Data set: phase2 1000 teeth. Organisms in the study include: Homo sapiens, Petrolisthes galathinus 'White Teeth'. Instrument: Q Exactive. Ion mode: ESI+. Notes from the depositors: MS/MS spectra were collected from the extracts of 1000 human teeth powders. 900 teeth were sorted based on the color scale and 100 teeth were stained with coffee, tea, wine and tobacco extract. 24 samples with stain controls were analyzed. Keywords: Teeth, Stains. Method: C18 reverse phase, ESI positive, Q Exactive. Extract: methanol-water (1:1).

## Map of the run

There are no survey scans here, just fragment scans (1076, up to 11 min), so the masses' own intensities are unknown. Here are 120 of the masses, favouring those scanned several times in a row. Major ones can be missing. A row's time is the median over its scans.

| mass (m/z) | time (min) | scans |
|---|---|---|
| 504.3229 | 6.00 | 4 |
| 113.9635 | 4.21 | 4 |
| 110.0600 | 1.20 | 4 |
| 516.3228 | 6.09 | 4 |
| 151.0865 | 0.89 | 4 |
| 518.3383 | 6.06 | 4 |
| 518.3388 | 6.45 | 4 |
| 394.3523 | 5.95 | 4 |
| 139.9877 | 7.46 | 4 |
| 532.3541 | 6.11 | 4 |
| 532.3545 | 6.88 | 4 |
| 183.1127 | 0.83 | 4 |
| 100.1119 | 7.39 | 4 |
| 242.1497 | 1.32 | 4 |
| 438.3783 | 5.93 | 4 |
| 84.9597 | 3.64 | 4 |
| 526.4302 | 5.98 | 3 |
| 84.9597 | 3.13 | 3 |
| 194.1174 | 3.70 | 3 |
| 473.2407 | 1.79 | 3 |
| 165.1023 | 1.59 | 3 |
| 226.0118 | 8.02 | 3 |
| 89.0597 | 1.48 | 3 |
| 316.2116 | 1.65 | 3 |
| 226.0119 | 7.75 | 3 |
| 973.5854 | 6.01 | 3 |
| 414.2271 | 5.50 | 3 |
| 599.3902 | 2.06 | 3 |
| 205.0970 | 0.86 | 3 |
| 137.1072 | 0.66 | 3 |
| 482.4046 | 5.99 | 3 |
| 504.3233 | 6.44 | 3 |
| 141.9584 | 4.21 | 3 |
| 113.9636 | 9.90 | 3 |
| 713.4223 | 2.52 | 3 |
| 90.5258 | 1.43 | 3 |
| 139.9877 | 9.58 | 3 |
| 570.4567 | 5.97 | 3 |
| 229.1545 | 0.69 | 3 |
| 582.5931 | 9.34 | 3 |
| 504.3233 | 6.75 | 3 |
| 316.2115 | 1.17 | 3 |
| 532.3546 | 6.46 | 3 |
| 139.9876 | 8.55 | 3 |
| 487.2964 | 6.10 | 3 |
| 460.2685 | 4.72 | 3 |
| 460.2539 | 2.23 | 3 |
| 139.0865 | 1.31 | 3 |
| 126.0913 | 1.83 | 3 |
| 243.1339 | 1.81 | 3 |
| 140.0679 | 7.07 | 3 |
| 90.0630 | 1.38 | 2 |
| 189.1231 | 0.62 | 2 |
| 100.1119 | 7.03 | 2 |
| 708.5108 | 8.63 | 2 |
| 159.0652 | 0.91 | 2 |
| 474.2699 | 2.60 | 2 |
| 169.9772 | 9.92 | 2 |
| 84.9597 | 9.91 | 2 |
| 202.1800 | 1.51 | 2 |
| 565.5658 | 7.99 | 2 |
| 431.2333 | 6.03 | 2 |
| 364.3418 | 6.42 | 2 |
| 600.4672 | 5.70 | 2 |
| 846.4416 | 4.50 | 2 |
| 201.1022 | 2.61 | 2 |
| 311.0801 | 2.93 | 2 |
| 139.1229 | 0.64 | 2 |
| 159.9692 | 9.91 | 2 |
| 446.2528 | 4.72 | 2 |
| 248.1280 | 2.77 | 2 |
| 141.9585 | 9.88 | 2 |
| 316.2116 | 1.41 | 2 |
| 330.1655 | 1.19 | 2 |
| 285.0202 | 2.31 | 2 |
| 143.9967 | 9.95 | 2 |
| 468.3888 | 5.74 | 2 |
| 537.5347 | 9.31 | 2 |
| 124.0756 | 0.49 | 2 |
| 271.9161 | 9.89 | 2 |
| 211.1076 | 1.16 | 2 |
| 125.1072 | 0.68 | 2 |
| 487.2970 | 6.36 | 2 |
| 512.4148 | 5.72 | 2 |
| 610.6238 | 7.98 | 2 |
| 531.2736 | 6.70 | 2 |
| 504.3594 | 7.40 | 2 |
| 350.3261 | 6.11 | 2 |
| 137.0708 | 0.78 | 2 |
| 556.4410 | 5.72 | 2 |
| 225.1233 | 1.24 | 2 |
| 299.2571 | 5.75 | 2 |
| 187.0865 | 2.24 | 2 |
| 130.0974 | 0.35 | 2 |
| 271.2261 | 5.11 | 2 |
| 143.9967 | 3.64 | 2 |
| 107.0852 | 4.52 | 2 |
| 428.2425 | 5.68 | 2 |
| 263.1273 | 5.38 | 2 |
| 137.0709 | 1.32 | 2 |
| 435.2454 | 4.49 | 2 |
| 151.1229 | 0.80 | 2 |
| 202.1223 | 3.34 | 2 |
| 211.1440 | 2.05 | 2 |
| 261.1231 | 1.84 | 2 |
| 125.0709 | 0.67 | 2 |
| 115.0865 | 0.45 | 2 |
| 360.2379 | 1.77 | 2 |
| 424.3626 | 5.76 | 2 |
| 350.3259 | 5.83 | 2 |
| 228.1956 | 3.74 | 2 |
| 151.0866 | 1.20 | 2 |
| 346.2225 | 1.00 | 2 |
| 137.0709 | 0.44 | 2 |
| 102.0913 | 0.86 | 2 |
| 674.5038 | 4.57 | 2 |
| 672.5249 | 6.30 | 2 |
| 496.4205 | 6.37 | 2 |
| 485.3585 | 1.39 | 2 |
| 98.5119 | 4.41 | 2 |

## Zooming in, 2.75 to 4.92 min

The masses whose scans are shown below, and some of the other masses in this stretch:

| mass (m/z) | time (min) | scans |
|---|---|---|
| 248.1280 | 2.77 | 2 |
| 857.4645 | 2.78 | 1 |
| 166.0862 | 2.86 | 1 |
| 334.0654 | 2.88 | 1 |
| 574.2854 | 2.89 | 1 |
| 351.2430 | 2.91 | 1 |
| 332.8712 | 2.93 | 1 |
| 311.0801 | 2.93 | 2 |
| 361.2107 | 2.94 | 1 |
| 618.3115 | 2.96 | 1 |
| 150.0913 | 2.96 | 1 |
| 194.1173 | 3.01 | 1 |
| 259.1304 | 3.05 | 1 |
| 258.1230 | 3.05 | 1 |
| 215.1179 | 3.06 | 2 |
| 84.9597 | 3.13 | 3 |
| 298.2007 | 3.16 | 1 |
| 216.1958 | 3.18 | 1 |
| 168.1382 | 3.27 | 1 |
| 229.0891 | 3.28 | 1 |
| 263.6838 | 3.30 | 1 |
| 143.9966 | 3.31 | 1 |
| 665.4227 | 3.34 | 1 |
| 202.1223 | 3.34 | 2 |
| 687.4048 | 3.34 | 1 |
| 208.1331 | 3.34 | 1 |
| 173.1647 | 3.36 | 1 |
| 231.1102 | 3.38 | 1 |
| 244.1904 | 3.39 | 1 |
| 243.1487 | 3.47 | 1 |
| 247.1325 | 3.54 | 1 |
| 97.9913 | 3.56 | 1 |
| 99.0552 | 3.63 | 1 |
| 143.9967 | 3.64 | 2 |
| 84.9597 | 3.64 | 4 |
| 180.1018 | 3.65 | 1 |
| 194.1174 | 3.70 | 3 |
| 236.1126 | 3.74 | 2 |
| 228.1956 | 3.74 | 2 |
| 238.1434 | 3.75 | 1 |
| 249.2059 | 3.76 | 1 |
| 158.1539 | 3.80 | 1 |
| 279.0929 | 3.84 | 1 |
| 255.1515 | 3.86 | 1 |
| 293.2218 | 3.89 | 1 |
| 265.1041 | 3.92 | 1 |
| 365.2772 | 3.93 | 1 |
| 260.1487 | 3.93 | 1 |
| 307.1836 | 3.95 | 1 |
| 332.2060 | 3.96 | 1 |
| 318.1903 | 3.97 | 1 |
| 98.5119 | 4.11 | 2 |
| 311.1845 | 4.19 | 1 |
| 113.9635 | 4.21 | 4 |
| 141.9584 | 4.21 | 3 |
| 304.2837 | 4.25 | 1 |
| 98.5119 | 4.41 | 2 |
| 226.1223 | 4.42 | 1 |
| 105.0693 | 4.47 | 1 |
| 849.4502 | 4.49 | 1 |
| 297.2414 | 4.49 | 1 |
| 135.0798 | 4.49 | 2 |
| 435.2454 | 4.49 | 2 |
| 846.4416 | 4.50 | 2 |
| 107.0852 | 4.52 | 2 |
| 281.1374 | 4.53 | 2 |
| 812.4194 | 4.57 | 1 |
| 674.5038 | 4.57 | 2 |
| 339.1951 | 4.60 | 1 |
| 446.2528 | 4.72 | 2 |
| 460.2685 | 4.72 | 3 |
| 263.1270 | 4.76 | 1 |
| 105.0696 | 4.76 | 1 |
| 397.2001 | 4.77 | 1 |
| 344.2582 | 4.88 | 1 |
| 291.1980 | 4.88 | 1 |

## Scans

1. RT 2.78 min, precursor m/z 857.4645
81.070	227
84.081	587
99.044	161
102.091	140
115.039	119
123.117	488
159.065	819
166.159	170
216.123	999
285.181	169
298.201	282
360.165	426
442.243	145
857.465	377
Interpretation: Small ions: 166.159 C11H20N+, 123.117 C9H15+, 115.039 C5H7O3+, 102.091 C5H12NO+, 99.044 C5H7O2+, 84.081 C5H10N+, 81.070 C6H9+. Possible markers: 84.081 (lysine or pipecolate immonium). No formula scored well. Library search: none.

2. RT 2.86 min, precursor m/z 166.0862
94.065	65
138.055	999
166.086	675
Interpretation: [M+H]+ of C9H11NO2; best candidate, uncertain: benzocaine, CCOC(=O)c1ccc(N)cc1. Estimated probability 0.67.
Peak formulas, by exact mass:
  166.086: C9H12NO2+ precursor
  138.055: C7H8NO2+
  94.065: C6H8N+
Possible structures for C9H11NO2 [M+H]+ (probability):
  benzocaine, CCOC(=O)c1ccc(N)cc1, p=0.67
  Ethyl 3-aminobenzoate, CCOC(=O)c1cccc(N)c1, p=0.10
  something else, p=0.23

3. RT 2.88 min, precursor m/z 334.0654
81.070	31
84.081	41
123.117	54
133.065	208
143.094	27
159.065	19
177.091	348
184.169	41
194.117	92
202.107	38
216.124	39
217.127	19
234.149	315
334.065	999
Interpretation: Small ions: 123.117 C9H15+, 84.081 C5H10N+, 81.070 C6H9+. No formula scored well. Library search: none.

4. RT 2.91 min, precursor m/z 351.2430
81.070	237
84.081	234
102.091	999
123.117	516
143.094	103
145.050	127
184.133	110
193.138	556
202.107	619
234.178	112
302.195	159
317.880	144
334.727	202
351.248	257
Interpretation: Small ions: 145.050 C6H9O4+, 123.117 C9H15+, 102.091 C5H12NO+, 84.081 C5H10N+, 81.070 C6H9+. Possible markers: 84.081 (lysine or pipecolate immonium). No formula scored well. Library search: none.

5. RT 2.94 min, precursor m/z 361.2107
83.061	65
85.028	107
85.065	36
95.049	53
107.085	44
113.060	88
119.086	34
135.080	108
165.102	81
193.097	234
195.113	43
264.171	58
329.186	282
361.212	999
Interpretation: Best ion formula, uncertain: C20H29N2O4+. Estimated probability 0.63.
Peak formulas, by exact mass:
  361.212: C20H29N2O4+ precursor
  329.186: C19H25N2O3+
  264.171: C16H24O3+•
  195.113: C10H15N2O2+
  193.097: C10H13N2O2+
  165.102: C9H13N2O+
  135.080: C9H11O+
  119.086: C9H11+
  113.060: C6H9O2+
  107.085: C8H11+
  95.049: C6H7O+
  85.065: C5H9O+
  85.028: C4H5O2+
  83.061: C4H7N2+

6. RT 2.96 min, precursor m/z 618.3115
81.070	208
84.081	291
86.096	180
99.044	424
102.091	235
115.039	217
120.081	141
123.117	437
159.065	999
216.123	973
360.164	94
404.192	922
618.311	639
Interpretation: Ranked ion formulas (unconfirmed): C29H48NO13+, score 0.79. Under C29H48NO13+: fragments: 404.192 C18H30NO9+, 360.164 C16H26NO8+, 216.123 C10H18NO4+, 159.065 C7H11O4+, 123.117 C9H15+, 115.039 C5H7O3+, 99.044 C5H7O2+, 81.070 C6H9+. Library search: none.

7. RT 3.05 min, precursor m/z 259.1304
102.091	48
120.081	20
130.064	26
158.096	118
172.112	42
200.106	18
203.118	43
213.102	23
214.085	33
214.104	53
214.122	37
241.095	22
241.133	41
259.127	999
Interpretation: Small ions: 120.081 C8H10N+, 102.091 C5H12NO+. Possible markers: 120.081 (phenylalanine immonium). No formula scored well. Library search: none.

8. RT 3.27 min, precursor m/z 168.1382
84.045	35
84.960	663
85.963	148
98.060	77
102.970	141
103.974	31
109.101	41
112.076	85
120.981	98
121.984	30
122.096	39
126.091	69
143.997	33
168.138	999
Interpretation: Composition C10H18NO+; not identified further. A better scan would help confirm this.

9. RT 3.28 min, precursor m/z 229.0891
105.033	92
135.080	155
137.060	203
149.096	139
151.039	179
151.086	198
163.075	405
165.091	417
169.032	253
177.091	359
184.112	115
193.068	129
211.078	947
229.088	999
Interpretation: Best ion formula, uncertain: C11H17O3S+. Estimated probability 0.80.
Peak formulas, by exact mass:
  229.088: C11H17O3S+ precursor
  211.078: C11H15O2S+
  193.068: C11H13OS+
  177.091: C11H13O2+
  169.032: C8H9O2S+
  165.091: C10H13O2+
  163.075: C10H11O2+
  151.039: C8H7O3+
  149.096: C10H13O+
  137.060: C8H9O2+
  135.080: C9H11O+
  105.033: C7H5O+

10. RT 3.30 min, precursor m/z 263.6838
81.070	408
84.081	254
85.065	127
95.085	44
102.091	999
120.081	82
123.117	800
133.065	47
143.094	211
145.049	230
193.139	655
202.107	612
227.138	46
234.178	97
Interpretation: No formula scored well. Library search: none.

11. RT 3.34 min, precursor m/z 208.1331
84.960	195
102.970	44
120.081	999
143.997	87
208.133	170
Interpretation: Best ion formula, uncertain: C12H18NO2+. Estimated probability 0.81.
Peak formulas, by exact mass:
  208.133: C12H18NO2+ precursor
  120.081: C8H10N+

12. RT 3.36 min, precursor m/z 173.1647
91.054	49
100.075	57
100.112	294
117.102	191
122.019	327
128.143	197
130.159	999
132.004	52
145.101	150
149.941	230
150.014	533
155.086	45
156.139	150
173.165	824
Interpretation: [M+H]+ of C9H20N2O; best candidate, uncertain: 1,1-dibutylurea, CCCCN(CCCC)C(N)=O. Estimated probability 0.52. Class: Organic carbonic acids and derivatives.
Peak formulas, by exact mass:
  173.165: C9H21N2O+ precursor
  156.139: C9H18NO+
  130.159: C8H20N+
  128.143: C8H18N+
  117.102: C5H13N2O+
  100.112: C6H14N+
  100.075: C5H10NO+
  91.054: C7H7+
Possible structures for C9H20N2O [M+H]+ (probability):
  1,1-dibutylurea, CCCCN(CCCC)C(N)=O, p=0.52
  something else, p=0.48

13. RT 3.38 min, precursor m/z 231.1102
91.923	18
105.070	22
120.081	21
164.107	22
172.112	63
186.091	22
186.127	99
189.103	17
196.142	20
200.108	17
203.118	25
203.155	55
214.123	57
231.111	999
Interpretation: Composition C11H16N2NaO2+; not identified further. This ion alone may not settle the call.

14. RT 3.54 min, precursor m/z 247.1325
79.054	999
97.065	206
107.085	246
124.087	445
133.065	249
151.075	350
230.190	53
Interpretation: Small ions: 124.087 C6H10N3+, 107.085 C8H11+, 97.065 C6H9O+, 79.054 C6H7+. No formula scored well. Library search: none.

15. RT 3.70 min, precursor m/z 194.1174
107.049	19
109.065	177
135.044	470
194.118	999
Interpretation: Composition C11H16NO2+; not identified further. Estimated probability 1.00.
Peak formulas, by exact mass:
  194.118: C11H16NO2+ precursor
  135.044: C8H7O2+
  109.065: C7H9O+
  107.049: C7H7O+

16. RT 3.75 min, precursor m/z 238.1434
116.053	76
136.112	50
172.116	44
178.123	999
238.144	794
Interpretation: C13H20NO3+; most likely C13H19NO3 as [M+H]+. No structure assigned. Estimated probability 0.85.
Peak formulas, by exact mass:
  238.144: C13H20NO3+ precursor
  178.123: C11H16NO+
  136.112: C9H14N+

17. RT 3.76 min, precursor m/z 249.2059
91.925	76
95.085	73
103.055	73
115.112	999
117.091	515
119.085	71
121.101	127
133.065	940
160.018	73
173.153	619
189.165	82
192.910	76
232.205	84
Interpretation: C13H29O4+; most likely C13H28O4 as [M+H]+. No structure assigned. Estimated probability 0.92. Class: Organooxygen compounds.
Peak formulas, by exact mass:
  173.153: C10H21O2+
  121.101: C9H13+
  119.085: C9H11+
  117.091: C6H13O2+
  115.112: C7H15O+
  95.085: C7H11+

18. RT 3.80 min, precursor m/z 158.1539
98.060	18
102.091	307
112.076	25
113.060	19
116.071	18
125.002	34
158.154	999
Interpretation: C9H20NO+; most likely C9H19NO as [M+H]+. No structure assigned. Estimated probability 0.94.
Peak formulas, by exact mass:
  158.154: C9H20NO+ precursor
  102.091: C5H12NO+

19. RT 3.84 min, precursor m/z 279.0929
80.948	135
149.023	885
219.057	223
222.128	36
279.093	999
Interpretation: Composition C18H16OP+; not identified further. A better scan would help confirm this. Some main peaks are unassigned, so the spectrum may be mixed.

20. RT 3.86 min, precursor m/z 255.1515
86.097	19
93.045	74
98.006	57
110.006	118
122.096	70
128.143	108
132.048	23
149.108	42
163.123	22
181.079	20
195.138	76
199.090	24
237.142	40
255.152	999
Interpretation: Precursor loses H2O to 237.142, C4H8 to 199.090. Small ions: 163.123 C10H15N2+, 149.108 C9H13N2+, 128.143 C8H18N+, 122.096 C8H12N+, 93.045 C5H5N2+, 86.097 C5H12N+. Possible markers: 86.097 (leucine or isoleucine immonium). No formula scored well. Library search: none.

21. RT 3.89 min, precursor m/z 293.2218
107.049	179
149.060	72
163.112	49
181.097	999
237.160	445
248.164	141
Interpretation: Formula C17H28N2O2, ion [M+H]+. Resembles 3-[3,5-DI(tert-butyl)-4-hydroxyphenyl]propanohydrazide (CC(C)(C)c1cc(CCC(=O)NN)cc(C(C)(C)C)c1O) but not peak for peak; possibly an isomer.
Peak formulas, by exact mass:
  237.160: C13H21N2O2+
  181.097: C9H13N2O2+
  163.112: C11H15O+
  149.060: C9H9O2+
  107.049: C7H7O+

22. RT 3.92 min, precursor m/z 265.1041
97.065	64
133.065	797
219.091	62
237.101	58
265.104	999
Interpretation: Best ion formula, uncertain: C12H18NaO5+. This ion alone may not settle the call. Estimated probability 0.83.
Peak formulas, by exact mass:
  265.104: C12H18NaO5+ precursor
  133.065: C9H9O+
  97.065: C6H9O+

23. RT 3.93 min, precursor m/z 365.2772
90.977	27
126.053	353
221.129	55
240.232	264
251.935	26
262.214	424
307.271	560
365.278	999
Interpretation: Lauramidopropyl betaine, CCCCCCCCCCCC(=O)NCCC[N+](C)(C)CC(=O)[O-] or a close isomer (C19H38N2O3, [M+Na]+). Estimated probability 0.94.
Peak formulas, by exact mass:
  365.278: C19H38N2NaO3+ precursor
  307.271: C17H36N2NaO+
  262.214: C15H29NNaO+
  240.232: C15H30NO+
  126.053: C4H9NNaO2+

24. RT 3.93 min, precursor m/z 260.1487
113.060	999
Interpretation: Best ion formula, uncertain: C12H22NO5+. Estimated probability 0.84.
Peak formulas, by exact mass:
  113.060: C6H9O2+

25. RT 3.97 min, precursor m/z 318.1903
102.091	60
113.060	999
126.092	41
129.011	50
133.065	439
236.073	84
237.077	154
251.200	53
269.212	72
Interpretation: Small ions: 113.060 C6H9O2+, 102.091 C5H12NO+. Ranked ion formulas (unconfirmed): C15H28NO6+, score 0.44. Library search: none.

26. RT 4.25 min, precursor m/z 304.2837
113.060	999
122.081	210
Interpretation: [M+H]+ of C17H37NO3; a weak lead is N,N-bis(2-hydroxyethyl)tridecan-1-amine oxide, CCCCCCCCCCCCC[N+]([O-])(CCO)CCO or something close to it. Estimated probability 0.58.
Peak formulas, by exact mass:
  122.081: C4H12NO3+
  113.060: C6H9O2+

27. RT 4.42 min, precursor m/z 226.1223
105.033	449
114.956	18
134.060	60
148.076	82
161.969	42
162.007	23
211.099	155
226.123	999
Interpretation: [M+H]+ of C15H15NO, probably [4-(dimethylamino)phenyl]-phenylmethanone, CN(C)c1ccc(C(=O)c2ccccc2)cc1. Estimated probability 0.72. Class: Benzene and substituted derivatives.
Peak formulas, by exact mass:
  226.123: C15H16NO+ precursor
  211.099: C14H13NO+•
  148.076: C9H10NO+ from *C(=O)c1ccc(N(C)C)cc1
  134.060: C8H8NO+
  105.033: C7H5O+ benzoyl
Possible structures for C15H15NO [M+H]+ (probability):
  [4-(dimethylamino)phenyl]-phenylmethanone, CN(C)c1ccc(C(=O)c2ccccc2)cc1, p=0.72
  something else, p=0.28

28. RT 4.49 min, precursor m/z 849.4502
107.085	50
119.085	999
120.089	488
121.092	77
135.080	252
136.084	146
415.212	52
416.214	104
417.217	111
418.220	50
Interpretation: Small ions: 135.080 C9H11O+, 119.085 C9H11+. No formula scored well. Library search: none.

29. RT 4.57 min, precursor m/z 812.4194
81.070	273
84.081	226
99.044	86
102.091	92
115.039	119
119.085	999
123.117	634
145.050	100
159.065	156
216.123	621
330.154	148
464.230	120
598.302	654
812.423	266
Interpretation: Small ions: 123.117 C9H15+, 119.085 C9H11+, 115.039 C5H7O3+, 102.091 C5H12NO+, 99.044 C5H7O2+, 84.081 C5H10N+, 81.070 C6H9+. Possible markers: 84.081 (lysine or pipecolate immonium). No formula scored well. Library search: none.

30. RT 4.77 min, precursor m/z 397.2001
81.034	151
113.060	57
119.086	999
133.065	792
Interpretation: Composition C24H29O5+; not identified further. A better scan would help confirm this. Estimated probability 0.92.
Peak formulas, by exact mass:
  133.065: C9H9O+
  119.086: C9H11+
  113.060: C6H9O2+
  81.034: C5H5O+
Possible structures for C24H30O6 [M+H-H2O]+ (probability):
  Dimethyldibenzylidene sorbitol, Cc1ccc(C2OC3COC(c4ccc(C)c(C)c4)OC3C(C(O)CO)O2)cc1C, p=0.17
  Cc1ccc(C)c(C2OC3COC(c4cc(C)ccc4C)OC3C(C(O)CO)O2)c1, p=0.06
  something else, p=0.77

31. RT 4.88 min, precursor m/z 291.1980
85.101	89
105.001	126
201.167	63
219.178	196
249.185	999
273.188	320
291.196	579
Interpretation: Precursor loses H2O to 273.188. Small ions: 85.101 C6H13+. No formula scored well. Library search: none.

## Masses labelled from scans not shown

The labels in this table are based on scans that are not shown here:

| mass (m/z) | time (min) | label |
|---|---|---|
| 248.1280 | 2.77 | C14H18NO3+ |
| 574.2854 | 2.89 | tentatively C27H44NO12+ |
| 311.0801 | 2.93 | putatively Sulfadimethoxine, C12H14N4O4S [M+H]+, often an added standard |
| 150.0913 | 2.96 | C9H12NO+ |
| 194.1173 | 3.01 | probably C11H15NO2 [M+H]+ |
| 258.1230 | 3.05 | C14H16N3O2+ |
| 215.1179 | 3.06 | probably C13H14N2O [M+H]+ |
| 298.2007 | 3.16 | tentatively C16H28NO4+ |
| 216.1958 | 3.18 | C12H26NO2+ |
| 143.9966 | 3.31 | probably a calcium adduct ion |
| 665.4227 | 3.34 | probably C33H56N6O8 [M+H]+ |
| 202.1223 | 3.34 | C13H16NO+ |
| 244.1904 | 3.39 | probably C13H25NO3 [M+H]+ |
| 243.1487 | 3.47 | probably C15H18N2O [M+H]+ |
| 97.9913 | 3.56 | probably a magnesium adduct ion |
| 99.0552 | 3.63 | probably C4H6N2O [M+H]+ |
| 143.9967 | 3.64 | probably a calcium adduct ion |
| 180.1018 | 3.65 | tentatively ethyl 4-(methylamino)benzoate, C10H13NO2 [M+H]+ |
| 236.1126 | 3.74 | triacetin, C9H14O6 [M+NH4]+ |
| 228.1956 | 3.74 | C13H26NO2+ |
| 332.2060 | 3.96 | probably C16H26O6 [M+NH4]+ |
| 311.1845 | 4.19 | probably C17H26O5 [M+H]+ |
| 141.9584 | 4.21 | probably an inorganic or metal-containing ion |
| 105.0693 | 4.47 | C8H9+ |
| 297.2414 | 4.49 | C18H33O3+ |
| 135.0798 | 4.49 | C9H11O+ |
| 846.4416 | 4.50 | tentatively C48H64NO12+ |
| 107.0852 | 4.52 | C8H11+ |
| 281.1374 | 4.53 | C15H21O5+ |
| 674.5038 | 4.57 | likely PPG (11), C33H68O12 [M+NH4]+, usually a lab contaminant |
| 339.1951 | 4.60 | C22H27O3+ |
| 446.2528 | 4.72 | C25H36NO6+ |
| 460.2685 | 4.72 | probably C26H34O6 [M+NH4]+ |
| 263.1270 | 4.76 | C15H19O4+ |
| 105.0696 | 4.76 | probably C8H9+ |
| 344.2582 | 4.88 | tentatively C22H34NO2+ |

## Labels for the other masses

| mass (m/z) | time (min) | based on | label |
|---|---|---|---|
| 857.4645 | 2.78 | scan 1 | unknown |
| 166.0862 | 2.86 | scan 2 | tentatively benzocaine, C9H11NO2 [M+H]+ |
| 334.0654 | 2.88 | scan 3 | unknown |
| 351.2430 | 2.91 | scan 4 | unknown |
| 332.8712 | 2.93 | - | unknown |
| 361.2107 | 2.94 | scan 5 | tentatively C20H29N2O4+ |
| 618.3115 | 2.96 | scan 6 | unknown |
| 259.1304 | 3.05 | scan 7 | unknown |
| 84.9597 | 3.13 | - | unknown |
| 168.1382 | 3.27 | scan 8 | probably C10H18NO+ |
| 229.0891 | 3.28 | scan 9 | tentatively C11H17O3S+ |
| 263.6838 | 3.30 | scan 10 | unknown |
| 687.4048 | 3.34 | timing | probably [M+Na]+ of the molecule that gives 665.4227 (C33H56N6O8) |
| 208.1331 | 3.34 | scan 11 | tentatively C12H18NO2+ |
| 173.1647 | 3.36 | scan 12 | tentatively 1,1-dibutylurea, C9H20N2O [M+H]+ |
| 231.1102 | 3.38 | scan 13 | probably C11H16N2NaO2+ |
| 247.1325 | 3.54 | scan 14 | unknown |
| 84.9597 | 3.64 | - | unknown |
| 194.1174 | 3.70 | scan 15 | C11H16NO2+ |
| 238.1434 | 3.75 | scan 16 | probably C13H19NO3 [M+H]+ |
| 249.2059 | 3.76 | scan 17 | probably C13H28O4 [M+H]+ |
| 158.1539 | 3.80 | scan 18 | probably C9H19NO [M+H]+ |
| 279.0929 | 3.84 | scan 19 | probably C18H16OP+ (the spectrum may be mixed) |
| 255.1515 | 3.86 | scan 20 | unknown |
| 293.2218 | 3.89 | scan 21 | tentatively 3-[3,5-DI(tert-butyl)-4-hydroxyphenyl]propanohydrazide or an isomer, C17H28N2O2 [M+H]+ |
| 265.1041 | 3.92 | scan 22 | tentatively C12H18NaO5+ |
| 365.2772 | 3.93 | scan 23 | Lauramidopropyl betaine or an isomer, C19H38N2O3 [M+Na]+, usually a lab contaminant |
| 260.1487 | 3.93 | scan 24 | tentatively C12H22NO5+ |
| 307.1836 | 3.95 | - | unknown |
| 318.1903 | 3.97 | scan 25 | unknown |
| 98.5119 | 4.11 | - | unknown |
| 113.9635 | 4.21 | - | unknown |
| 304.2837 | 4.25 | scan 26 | tentatively N,N-bis(2-hydroxyethyl)tridecan-1-amine oxide or an isomer, C17H37NO3 [M+H]+, usually a lab contaminant |
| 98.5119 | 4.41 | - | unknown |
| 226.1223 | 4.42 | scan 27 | likely [4-(dimethylamino)phenyl]-phenylmethanone, C15H15NO [M+H]+, usually a lab contaminant |
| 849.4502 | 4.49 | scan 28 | unknown |
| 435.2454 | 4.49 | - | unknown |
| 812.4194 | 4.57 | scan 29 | unknown |
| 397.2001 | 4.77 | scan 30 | probably C24H29O5+ |
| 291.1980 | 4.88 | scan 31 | unknown |

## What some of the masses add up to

- At 3.34 min, 2 masses probably come from one molecule, C33H56N6O8: 665.4227 [M+H]+ and 687.4048 [M+Na]+.